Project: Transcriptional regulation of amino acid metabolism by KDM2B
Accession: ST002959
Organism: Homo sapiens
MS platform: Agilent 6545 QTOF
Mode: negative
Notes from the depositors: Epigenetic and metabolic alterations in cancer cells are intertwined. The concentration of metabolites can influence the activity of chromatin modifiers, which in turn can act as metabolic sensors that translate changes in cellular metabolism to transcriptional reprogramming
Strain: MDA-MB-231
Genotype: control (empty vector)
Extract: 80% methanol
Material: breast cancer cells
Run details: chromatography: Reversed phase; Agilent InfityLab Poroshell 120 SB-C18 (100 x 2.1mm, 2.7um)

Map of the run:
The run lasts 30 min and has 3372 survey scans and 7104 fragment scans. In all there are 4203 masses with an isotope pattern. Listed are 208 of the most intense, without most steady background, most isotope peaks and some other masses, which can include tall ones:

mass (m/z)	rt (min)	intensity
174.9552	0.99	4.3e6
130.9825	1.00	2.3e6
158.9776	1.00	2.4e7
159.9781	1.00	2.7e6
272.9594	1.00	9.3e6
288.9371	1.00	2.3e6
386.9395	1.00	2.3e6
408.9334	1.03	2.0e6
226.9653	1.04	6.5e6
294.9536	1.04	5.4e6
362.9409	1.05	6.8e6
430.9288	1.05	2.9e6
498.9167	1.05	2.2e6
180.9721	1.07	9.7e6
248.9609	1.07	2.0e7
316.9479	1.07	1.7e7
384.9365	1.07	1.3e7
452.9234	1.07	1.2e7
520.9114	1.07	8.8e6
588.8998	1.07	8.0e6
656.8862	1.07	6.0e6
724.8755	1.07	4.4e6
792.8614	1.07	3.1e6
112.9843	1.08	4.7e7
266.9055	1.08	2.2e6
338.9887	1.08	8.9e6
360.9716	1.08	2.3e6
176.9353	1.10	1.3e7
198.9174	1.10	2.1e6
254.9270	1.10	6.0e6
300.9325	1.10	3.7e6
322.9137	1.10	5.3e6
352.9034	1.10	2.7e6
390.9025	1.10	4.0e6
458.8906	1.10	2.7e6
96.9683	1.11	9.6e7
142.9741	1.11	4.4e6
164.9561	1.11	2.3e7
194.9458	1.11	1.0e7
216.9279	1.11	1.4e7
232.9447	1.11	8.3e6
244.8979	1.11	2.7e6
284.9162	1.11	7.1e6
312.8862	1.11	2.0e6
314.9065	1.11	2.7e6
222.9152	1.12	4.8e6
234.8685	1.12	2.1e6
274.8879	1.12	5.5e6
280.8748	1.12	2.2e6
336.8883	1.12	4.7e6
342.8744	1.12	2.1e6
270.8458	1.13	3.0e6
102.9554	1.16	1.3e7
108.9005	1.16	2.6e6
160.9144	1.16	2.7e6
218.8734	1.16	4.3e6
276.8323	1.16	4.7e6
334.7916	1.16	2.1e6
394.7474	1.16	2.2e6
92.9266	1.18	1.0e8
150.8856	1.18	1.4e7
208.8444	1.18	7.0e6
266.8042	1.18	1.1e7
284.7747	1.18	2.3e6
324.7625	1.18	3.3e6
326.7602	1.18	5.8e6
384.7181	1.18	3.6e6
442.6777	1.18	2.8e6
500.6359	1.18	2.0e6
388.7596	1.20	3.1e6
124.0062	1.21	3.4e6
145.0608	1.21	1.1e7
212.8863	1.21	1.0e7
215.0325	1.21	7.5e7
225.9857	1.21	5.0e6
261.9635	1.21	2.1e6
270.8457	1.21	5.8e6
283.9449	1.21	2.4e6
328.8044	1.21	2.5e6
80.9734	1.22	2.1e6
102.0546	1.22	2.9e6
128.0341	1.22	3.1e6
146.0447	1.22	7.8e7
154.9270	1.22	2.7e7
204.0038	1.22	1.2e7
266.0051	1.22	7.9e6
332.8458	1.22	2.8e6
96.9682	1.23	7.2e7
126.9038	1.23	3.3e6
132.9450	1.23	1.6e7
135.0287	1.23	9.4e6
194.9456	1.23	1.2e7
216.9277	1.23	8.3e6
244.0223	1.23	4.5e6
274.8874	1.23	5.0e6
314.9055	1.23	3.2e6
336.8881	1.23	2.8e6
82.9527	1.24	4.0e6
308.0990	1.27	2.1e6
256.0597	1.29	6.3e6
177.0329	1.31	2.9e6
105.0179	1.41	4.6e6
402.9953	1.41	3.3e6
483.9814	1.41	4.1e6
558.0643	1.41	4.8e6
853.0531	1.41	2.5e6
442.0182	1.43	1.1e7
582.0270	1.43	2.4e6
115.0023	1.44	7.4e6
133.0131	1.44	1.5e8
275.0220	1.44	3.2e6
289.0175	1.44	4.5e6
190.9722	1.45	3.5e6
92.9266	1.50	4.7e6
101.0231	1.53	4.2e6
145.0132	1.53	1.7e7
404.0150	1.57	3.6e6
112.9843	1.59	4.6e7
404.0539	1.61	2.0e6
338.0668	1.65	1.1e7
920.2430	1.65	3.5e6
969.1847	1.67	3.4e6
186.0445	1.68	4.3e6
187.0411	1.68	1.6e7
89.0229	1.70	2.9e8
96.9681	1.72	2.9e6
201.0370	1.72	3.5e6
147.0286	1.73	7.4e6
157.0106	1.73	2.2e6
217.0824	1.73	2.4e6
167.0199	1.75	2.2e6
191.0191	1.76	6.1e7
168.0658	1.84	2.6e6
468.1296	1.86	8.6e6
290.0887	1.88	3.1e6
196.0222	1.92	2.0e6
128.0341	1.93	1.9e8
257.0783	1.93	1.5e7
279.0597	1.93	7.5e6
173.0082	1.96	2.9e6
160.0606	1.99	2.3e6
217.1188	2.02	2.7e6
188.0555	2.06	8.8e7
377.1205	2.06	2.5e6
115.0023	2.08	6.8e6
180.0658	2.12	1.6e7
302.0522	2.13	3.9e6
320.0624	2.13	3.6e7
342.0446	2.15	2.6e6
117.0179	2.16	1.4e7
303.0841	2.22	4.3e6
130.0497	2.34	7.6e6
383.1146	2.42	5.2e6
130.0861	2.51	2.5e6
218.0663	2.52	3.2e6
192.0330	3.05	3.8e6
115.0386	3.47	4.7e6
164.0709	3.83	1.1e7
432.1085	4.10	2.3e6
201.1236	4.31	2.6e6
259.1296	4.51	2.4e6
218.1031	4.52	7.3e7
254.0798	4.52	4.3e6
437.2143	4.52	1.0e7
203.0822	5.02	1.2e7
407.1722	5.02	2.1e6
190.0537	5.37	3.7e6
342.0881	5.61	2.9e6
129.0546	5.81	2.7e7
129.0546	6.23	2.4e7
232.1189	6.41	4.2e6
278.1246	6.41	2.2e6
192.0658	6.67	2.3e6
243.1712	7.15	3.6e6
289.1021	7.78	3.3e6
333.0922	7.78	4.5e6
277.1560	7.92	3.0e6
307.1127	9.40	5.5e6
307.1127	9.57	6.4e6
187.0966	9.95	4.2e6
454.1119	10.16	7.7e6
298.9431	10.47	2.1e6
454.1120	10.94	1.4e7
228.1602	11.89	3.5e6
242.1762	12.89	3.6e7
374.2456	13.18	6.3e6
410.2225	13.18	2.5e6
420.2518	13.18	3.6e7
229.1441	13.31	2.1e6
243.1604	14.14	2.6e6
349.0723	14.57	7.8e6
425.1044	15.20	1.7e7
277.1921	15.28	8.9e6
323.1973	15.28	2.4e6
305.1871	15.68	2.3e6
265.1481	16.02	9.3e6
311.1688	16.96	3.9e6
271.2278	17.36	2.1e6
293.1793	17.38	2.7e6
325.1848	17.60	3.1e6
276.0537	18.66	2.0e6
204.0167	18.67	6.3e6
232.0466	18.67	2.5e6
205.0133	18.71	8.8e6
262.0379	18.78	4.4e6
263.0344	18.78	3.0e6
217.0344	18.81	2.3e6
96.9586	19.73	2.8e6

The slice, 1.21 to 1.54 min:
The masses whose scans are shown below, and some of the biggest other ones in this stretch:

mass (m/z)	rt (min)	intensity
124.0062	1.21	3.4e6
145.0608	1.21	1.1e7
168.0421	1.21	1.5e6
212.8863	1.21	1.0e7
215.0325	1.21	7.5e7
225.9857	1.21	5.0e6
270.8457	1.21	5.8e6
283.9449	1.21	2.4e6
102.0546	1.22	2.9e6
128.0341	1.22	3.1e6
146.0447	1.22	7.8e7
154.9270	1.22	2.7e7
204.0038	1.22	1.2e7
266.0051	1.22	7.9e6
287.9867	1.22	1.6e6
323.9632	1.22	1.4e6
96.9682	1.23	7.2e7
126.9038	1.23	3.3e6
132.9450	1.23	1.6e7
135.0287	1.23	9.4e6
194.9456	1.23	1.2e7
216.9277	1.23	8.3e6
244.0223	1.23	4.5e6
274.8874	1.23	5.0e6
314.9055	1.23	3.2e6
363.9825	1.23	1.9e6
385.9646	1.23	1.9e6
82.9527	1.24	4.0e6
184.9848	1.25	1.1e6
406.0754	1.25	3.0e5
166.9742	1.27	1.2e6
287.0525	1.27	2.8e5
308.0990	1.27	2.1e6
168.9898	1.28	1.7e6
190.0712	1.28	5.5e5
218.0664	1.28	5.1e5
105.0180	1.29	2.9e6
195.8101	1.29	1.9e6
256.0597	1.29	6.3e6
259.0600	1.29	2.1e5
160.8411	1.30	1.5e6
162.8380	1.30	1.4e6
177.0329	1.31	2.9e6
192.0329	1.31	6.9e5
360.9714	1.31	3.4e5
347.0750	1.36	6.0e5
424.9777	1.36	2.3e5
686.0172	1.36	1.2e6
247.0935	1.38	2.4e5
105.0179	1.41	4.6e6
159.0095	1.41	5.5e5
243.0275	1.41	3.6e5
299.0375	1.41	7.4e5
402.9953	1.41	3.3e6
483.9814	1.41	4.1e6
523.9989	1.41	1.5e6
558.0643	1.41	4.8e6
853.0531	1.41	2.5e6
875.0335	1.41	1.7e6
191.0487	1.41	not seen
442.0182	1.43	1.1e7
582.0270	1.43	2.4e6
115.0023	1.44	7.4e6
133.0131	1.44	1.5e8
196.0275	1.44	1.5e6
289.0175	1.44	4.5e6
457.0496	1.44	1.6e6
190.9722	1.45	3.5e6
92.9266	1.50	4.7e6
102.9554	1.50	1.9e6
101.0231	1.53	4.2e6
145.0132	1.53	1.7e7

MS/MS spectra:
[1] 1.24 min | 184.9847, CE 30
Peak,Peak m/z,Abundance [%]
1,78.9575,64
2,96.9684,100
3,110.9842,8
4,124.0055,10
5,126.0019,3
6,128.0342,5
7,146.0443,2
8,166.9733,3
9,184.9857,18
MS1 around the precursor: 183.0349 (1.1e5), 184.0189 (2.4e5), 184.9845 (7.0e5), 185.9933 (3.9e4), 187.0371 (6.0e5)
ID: Reads as inorganic or metal-containing ion. A better scan would help confirm this. Confidence 0.78.

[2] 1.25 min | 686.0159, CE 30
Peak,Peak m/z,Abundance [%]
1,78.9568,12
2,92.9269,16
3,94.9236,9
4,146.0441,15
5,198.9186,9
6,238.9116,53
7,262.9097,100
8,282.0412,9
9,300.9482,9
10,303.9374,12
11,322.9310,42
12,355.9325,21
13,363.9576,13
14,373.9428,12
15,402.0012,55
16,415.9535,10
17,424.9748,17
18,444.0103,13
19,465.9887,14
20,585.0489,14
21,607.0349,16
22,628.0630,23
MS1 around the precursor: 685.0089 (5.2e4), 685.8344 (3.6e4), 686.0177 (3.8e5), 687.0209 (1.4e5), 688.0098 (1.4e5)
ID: Reads as inorganic or metal-containing ion. Confidence 0.80.

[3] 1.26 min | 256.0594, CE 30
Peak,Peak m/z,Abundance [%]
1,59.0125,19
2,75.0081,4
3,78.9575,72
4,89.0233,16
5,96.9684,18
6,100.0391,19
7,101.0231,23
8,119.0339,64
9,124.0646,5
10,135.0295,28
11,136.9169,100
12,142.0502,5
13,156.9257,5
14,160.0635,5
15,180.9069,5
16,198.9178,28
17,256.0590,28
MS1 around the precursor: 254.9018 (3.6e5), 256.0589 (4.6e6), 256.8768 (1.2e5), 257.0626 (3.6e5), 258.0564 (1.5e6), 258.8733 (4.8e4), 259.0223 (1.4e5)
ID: Tentative composition C8H15ClNO6-.

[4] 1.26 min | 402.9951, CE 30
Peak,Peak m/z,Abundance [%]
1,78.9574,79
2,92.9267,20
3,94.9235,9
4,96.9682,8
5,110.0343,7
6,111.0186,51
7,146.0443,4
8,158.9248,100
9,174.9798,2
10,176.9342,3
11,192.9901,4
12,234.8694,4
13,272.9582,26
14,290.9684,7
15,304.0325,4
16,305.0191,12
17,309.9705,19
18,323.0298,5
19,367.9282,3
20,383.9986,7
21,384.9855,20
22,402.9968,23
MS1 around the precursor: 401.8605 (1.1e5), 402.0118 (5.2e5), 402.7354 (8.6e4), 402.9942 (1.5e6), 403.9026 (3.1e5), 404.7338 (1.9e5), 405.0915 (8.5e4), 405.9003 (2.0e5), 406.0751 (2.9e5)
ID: Composition C9H13N2O12P2-; not identified further. Some main peaks are unassigned, so the spectrum may be mixed.

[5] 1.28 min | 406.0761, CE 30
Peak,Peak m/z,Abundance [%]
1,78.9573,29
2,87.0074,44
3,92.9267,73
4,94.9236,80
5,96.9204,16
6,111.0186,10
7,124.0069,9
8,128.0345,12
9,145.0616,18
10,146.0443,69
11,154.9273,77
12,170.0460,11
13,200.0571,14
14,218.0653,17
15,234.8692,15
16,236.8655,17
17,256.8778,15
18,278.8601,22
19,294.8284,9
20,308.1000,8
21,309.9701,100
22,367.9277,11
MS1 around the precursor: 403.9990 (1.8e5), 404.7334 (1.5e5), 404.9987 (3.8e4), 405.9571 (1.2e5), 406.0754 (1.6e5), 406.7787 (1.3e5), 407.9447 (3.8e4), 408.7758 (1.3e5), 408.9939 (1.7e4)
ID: Reads as inorganic or metal-containing ion. Confidence 0.80. The spectrum may be mixed.

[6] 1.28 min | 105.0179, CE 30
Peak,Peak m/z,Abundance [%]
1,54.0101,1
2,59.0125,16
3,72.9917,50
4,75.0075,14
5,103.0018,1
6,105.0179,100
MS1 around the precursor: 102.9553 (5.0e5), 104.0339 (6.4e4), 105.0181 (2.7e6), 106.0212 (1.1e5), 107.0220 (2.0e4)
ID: Mass differences fit CH2O to 75.0075, CH4O to 72.9917, CH2O2 to 59.0125. Formula: undetermined. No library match.

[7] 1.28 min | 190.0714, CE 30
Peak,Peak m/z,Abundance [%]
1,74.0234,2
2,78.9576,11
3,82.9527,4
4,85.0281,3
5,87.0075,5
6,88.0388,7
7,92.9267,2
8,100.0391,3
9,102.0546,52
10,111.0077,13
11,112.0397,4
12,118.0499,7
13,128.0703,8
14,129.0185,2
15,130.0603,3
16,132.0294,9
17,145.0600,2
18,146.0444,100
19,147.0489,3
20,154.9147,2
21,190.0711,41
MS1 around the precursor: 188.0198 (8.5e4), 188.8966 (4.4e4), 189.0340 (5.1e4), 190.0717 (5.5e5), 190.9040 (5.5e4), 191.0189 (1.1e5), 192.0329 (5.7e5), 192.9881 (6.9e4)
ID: C7H12NO5-; most likely C7H13NO5 as [M-H]-. No structure assigned. Confidence 0.89. Likely class: Carboxylic acids and derivatives.

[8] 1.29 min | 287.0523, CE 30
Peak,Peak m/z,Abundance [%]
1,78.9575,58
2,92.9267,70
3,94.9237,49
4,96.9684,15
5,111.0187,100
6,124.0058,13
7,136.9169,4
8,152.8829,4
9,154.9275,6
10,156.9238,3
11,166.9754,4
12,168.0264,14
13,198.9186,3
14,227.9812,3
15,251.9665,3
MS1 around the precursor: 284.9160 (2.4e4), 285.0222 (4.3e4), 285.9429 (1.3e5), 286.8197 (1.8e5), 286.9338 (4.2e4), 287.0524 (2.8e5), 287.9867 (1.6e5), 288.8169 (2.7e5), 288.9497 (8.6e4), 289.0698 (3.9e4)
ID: Reads as inorganic or metal-containing ion. Confidence 0.80.

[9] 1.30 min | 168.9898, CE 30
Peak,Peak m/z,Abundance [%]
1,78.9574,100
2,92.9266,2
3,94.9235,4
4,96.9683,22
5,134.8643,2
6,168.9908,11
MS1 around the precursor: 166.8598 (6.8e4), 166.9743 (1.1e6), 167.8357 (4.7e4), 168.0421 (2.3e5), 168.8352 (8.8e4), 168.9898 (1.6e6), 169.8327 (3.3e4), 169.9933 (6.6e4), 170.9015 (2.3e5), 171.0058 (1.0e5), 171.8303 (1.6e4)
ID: Composition C3H6O6P-; not identified further. A better scan would help confirm this. Some main peaks are unassigned, so the spectrum may be mixed.

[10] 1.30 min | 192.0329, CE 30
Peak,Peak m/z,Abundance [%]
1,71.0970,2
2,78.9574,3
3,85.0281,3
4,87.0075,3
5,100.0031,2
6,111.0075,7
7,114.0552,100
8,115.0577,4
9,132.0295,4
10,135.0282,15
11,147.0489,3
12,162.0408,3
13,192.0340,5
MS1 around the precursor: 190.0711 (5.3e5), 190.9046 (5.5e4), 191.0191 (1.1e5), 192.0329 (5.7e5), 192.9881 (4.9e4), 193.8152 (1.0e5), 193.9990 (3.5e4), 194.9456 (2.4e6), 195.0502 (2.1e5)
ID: Candidate ion formulas, none certain: C6H10NO4S-, score 0.60. Top candidate: [M-H]- of C6H11NO4S. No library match.

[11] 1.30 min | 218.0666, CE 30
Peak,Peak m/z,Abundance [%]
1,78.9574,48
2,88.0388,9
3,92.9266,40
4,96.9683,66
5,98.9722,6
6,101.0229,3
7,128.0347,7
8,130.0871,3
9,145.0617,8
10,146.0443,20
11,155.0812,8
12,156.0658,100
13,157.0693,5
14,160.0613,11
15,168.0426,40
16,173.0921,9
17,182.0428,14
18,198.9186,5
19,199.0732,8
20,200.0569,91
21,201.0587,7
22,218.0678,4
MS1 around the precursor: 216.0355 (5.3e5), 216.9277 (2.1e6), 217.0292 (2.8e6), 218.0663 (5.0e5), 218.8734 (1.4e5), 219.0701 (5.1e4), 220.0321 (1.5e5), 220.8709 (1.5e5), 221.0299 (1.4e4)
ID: Mass differences fit 2 H2O to 182.0428. Formula: undetermined. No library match.

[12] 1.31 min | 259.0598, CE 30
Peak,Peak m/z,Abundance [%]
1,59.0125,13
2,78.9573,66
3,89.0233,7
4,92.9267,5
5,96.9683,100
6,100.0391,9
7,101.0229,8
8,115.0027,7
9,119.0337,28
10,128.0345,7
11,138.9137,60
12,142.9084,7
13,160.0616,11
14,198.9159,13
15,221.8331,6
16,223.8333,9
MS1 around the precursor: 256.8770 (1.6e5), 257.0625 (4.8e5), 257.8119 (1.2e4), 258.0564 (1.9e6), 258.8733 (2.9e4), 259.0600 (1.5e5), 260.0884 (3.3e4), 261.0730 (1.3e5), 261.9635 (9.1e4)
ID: Formula: undetermined. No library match.

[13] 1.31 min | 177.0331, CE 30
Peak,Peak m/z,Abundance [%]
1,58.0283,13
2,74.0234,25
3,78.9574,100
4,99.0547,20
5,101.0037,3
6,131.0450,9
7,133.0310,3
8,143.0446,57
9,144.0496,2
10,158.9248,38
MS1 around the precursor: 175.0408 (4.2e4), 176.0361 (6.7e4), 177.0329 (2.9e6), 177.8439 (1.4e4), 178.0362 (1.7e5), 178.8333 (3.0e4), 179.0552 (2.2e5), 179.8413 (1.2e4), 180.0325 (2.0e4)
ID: Mass differences fit H2S to 143.0446. Composition C5H9N2O3S-; not identified further. A better scan would help confirm this.

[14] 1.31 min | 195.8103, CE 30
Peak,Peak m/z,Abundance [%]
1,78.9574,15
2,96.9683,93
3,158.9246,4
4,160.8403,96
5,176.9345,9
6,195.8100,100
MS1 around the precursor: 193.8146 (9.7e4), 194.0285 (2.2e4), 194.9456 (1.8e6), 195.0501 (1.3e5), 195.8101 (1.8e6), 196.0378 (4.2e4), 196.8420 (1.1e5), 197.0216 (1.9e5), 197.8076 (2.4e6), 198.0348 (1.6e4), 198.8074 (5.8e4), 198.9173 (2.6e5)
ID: Reads as inorganic or metal-containing ion. Confidence 0.80.

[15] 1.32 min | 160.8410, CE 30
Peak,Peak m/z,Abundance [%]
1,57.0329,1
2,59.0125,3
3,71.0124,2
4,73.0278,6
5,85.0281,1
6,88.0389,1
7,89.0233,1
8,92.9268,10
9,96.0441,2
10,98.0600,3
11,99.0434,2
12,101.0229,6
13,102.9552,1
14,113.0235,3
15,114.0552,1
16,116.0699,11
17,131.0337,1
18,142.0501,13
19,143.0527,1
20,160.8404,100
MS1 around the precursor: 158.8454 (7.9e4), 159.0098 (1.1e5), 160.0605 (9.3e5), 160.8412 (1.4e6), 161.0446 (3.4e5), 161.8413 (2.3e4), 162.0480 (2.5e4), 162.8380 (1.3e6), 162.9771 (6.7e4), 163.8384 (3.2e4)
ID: Formula: undetermined. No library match.

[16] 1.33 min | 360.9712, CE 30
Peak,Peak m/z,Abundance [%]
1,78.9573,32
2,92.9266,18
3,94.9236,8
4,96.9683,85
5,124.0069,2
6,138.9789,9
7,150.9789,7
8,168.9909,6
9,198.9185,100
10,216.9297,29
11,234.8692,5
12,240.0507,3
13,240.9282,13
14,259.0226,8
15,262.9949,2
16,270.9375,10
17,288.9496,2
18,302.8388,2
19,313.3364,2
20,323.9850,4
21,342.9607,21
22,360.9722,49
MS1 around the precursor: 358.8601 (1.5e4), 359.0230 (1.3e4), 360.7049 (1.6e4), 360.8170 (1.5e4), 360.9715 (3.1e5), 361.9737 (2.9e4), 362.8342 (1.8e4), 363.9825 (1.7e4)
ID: Reads as inorganic or metal-containing ion. Confidence 0.80.

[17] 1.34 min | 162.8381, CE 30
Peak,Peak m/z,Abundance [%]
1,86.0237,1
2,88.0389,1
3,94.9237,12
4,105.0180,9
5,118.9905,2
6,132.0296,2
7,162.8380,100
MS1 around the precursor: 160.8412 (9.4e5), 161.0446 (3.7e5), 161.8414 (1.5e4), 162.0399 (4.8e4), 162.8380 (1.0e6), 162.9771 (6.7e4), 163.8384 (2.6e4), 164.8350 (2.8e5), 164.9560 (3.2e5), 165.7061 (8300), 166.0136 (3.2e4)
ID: Formula: undetermined. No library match.

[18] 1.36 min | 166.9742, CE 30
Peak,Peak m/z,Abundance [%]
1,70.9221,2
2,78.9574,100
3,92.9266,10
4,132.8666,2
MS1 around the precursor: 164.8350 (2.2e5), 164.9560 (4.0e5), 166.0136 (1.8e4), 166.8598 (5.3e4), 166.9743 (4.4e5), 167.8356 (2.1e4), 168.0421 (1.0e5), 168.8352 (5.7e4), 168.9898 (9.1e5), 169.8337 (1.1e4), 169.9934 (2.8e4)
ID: Tentative composition C3H4O6P-. Another ion of the same compound would help confirm this. Some main peaks are unassigned, so the spectrum may be mixed.

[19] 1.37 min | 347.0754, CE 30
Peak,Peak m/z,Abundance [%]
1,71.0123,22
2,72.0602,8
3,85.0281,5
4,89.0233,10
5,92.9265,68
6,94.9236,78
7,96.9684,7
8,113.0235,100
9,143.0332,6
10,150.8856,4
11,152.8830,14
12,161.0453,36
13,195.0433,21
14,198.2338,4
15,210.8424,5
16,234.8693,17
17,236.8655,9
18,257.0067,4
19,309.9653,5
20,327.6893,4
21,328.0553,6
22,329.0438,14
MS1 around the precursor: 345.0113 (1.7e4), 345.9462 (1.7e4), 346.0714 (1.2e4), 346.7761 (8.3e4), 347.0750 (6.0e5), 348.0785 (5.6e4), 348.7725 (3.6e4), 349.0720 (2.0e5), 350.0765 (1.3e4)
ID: Formula: undetermined. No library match.

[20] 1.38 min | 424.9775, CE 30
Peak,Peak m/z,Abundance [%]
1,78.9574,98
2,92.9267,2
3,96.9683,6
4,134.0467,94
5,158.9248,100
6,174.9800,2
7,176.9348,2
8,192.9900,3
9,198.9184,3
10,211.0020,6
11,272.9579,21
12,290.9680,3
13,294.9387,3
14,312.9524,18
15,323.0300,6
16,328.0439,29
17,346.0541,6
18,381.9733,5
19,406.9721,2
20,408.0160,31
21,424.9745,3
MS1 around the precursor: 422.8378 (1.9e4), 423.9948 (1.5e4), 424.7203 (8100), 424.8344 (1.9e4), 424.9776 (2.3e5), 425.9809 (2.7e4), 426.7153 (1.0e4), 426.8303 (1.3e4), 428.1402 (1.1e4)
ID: [M+Na-2H]- of C9H14N2O12P2, probably Uridine 5'-diphosphate, O=c1ccn(C2OC(COP(=O)(O)OP(=O)(O)O)C(O)C2O)c(=O)[nH]1. Another ion of the same compound would help confirm this. Confidence 0.84.

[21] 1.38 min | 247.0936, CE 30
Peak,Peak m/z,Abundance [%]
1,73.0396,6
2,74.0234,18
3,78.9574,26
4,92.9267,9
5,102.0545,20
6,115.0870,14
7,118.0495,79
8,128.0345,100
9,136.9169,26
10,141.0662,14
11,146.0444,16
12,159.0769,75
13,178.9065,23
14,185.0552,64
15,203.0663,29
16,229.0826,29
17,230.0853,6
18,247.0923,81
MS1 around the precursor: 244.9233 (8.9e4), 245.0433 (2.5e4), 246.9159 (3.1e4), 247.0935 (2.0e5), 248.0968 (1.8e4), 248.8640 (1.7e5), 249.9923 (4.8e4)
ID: Mass differences fit C5H7NO3 to 118.0495. [M-H]- of C9H16N2O6; a weak lead is Thr-Glu, CC(O)C(N)C(=O)NC(CCC(=O)O)C(=O)O or something close to it. Confidence 0.63. Likely class: Carboxylic acids and derivatives.

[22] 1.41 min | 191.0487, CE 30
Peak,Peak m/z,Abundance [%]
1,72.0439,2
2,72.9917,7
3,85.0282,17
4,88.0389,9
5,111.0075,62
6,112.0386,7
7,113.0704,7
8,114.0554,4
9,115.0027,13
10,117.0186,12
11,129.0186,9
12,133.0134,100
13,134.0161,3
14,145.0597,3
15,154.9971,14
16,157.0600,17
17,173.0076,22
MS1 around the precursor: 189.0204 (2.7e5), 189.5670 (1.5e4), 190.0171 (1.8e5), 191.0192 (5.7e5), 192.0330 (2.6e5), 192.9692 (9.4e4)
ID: Mass differences fit H2S to 157.0600. Formula: undetermined. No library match.

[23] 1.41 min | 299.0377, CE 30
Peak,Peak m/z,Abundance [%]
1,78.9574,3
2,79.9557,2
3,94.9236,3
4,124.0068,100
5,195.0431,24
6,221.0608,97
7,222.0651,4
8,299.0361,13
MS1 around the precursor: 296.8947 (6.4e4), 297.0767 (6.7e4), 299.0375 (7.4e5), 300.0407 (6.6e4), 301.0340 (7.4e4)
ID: Candidate ion formulas, none certain: C11H12ClN4O2S-, score 0.54. Top candidate: [M-H]- of C11H13ClN4O2S. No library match.

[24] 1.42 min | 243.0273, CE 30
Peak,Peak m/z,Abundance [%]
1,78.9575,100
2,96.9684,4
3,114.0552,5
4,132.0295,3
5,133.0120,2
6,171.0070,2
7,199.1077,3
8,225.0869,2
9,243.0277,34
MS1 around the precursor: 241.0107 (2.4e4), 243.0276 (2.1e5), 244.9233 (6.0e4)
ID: Tentative composition C7H12ClO7-. Another ion of the same compound would help confirm this. Some main peaks are unassigned, so the spectrum may be mixed.

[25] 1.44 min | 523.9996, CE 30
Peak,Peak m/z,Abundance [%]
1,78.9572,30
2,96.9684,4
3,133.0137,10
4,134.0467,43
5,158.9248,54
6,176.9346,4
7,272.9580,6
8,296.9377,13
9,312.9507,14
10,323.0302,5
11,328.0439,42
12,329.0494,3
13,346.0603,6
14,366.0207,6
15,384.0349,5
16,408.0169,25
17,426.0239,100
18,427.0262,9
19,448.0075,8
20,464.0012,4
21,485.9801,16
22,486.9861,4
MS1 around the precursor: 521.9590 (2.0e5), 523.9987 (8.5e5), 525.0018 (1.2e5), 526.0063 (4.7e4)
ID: Tentative composition C10H17N5O14P3-.

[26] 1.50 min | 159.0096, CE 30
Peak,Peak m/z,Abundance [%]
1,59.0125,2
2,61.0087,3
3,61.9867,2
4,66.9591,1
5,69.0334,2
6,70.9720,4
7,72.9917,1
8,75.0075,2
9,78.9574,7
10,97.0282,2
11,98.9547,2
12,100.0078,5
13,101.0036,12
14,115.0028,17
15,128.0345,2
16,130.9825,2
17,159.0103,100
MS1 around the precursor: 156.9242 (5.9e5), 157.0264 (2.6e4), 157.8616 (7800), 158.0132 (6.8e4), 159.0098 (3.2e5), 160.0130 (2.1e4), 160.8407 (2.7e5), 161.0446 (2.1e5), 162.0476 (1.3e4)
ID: Formula: undetermined. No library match.

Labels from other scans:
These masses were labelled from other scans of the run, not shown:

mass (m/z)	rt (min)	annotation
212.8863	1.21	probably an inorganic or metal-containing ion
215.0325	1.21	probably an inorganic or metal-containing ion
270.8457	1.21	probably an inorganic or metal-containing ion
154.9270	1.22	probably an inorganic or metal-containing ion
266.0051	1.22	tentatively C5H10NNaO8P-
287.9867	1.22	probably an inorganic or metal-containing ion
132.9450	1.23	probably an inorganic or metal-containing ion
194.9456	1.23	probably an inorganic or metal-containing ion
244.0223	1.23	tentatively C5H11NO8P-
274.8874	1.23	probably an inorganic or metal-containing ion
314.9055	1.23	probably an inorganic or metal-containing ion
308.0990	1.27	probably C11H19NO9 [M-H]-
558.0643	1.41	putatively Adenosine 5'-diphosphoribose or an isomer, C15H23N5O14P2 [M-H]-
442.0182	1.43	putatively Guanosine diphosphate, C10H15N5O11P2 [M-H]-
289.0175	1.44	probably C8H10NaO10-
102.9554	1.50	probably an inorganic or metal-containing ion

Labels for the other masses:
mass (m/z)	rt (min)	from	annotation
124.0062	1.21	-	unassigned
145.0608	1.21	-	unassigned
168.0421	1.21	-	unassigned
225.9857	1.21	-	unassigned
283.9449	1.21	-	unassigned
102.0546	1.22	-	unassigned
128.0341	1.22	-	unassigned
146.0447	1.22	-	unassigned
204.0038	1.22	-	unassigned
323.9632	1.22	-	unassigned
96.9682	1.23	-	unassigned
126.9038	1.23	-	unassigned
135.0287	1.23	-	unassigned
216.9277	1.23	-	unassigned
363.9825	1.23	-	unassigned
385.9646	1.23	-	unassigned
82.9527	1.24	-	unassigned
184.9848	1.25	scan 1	probably an inorganic or metal-containing ion
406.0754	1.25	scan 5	probably an inorganic or metal-containing ion
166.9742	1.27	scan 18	tentatively C3H4O6P- (the spectrum may be mixed)
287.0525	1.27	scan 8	probably an inorganic or metal-containing ion
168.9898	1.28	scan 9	probably C3H6O6P- (the spectrum may be mixed)
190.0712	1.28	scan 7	probably C7H13NO5 [M-H]-
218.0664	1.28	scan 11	unassigned
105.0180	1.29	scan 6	unassigned
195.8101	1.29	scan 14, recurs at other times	probably an inorganic or metal-containing ion (perhaps background, or a peak's tail)
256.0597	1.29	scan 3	tentatively C8H15ClNO6-
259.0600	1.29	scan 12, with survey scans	probably an isotope peak of 256.0597
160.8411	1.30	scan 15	unassigned
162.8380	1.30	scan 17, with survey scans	probably an isotope peak of 160.8411
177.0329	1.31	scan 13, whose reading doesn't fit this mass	unassigned
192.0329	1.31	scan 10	unassigned
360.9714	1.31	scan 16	probably an inorganic or metal-containing ion
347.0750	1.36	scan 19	unassigned
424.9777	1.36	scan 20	likely Uridine 5'-diphosphate, C9H14N2O12P2 [M+Na-2H]-
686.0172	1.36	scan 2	probably an inorganic or metal-containing ion
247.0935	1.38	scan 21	tentatively Thr-Glu or an isomer, C9H16N2O6 [M-H]-
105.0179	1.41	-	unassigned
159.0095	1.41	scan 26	unassigned
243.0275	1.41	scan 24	tentatively C7H12ClO7- (the spectrum may be mixed)
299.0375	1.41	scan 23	unassigned
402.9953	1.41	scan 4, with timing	probably [M-H]- of the molecule that gives 424.9777 (likely Uridine 5'-diphosphate)
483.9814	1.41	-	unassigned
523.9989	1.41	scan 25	tentatively C10H17N5O14P3-
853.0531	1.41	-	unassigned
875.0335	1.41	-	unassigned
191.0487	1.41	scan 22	unassigned
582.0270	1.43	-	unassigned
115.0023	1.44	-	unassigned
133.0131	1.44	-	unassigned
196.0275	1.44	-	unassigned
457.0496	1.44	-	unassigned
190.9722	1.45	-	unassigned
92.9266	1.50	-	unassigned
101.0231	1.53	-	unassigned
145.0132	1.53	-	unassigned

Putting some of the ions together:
- At 1.36 min, 2 masses probably come from one molecule, likely Uridine 5'-diphosphate (C9H14N2O12P2): 424.9777 [M+Na-2H]- and 402.9953 [M-H]-.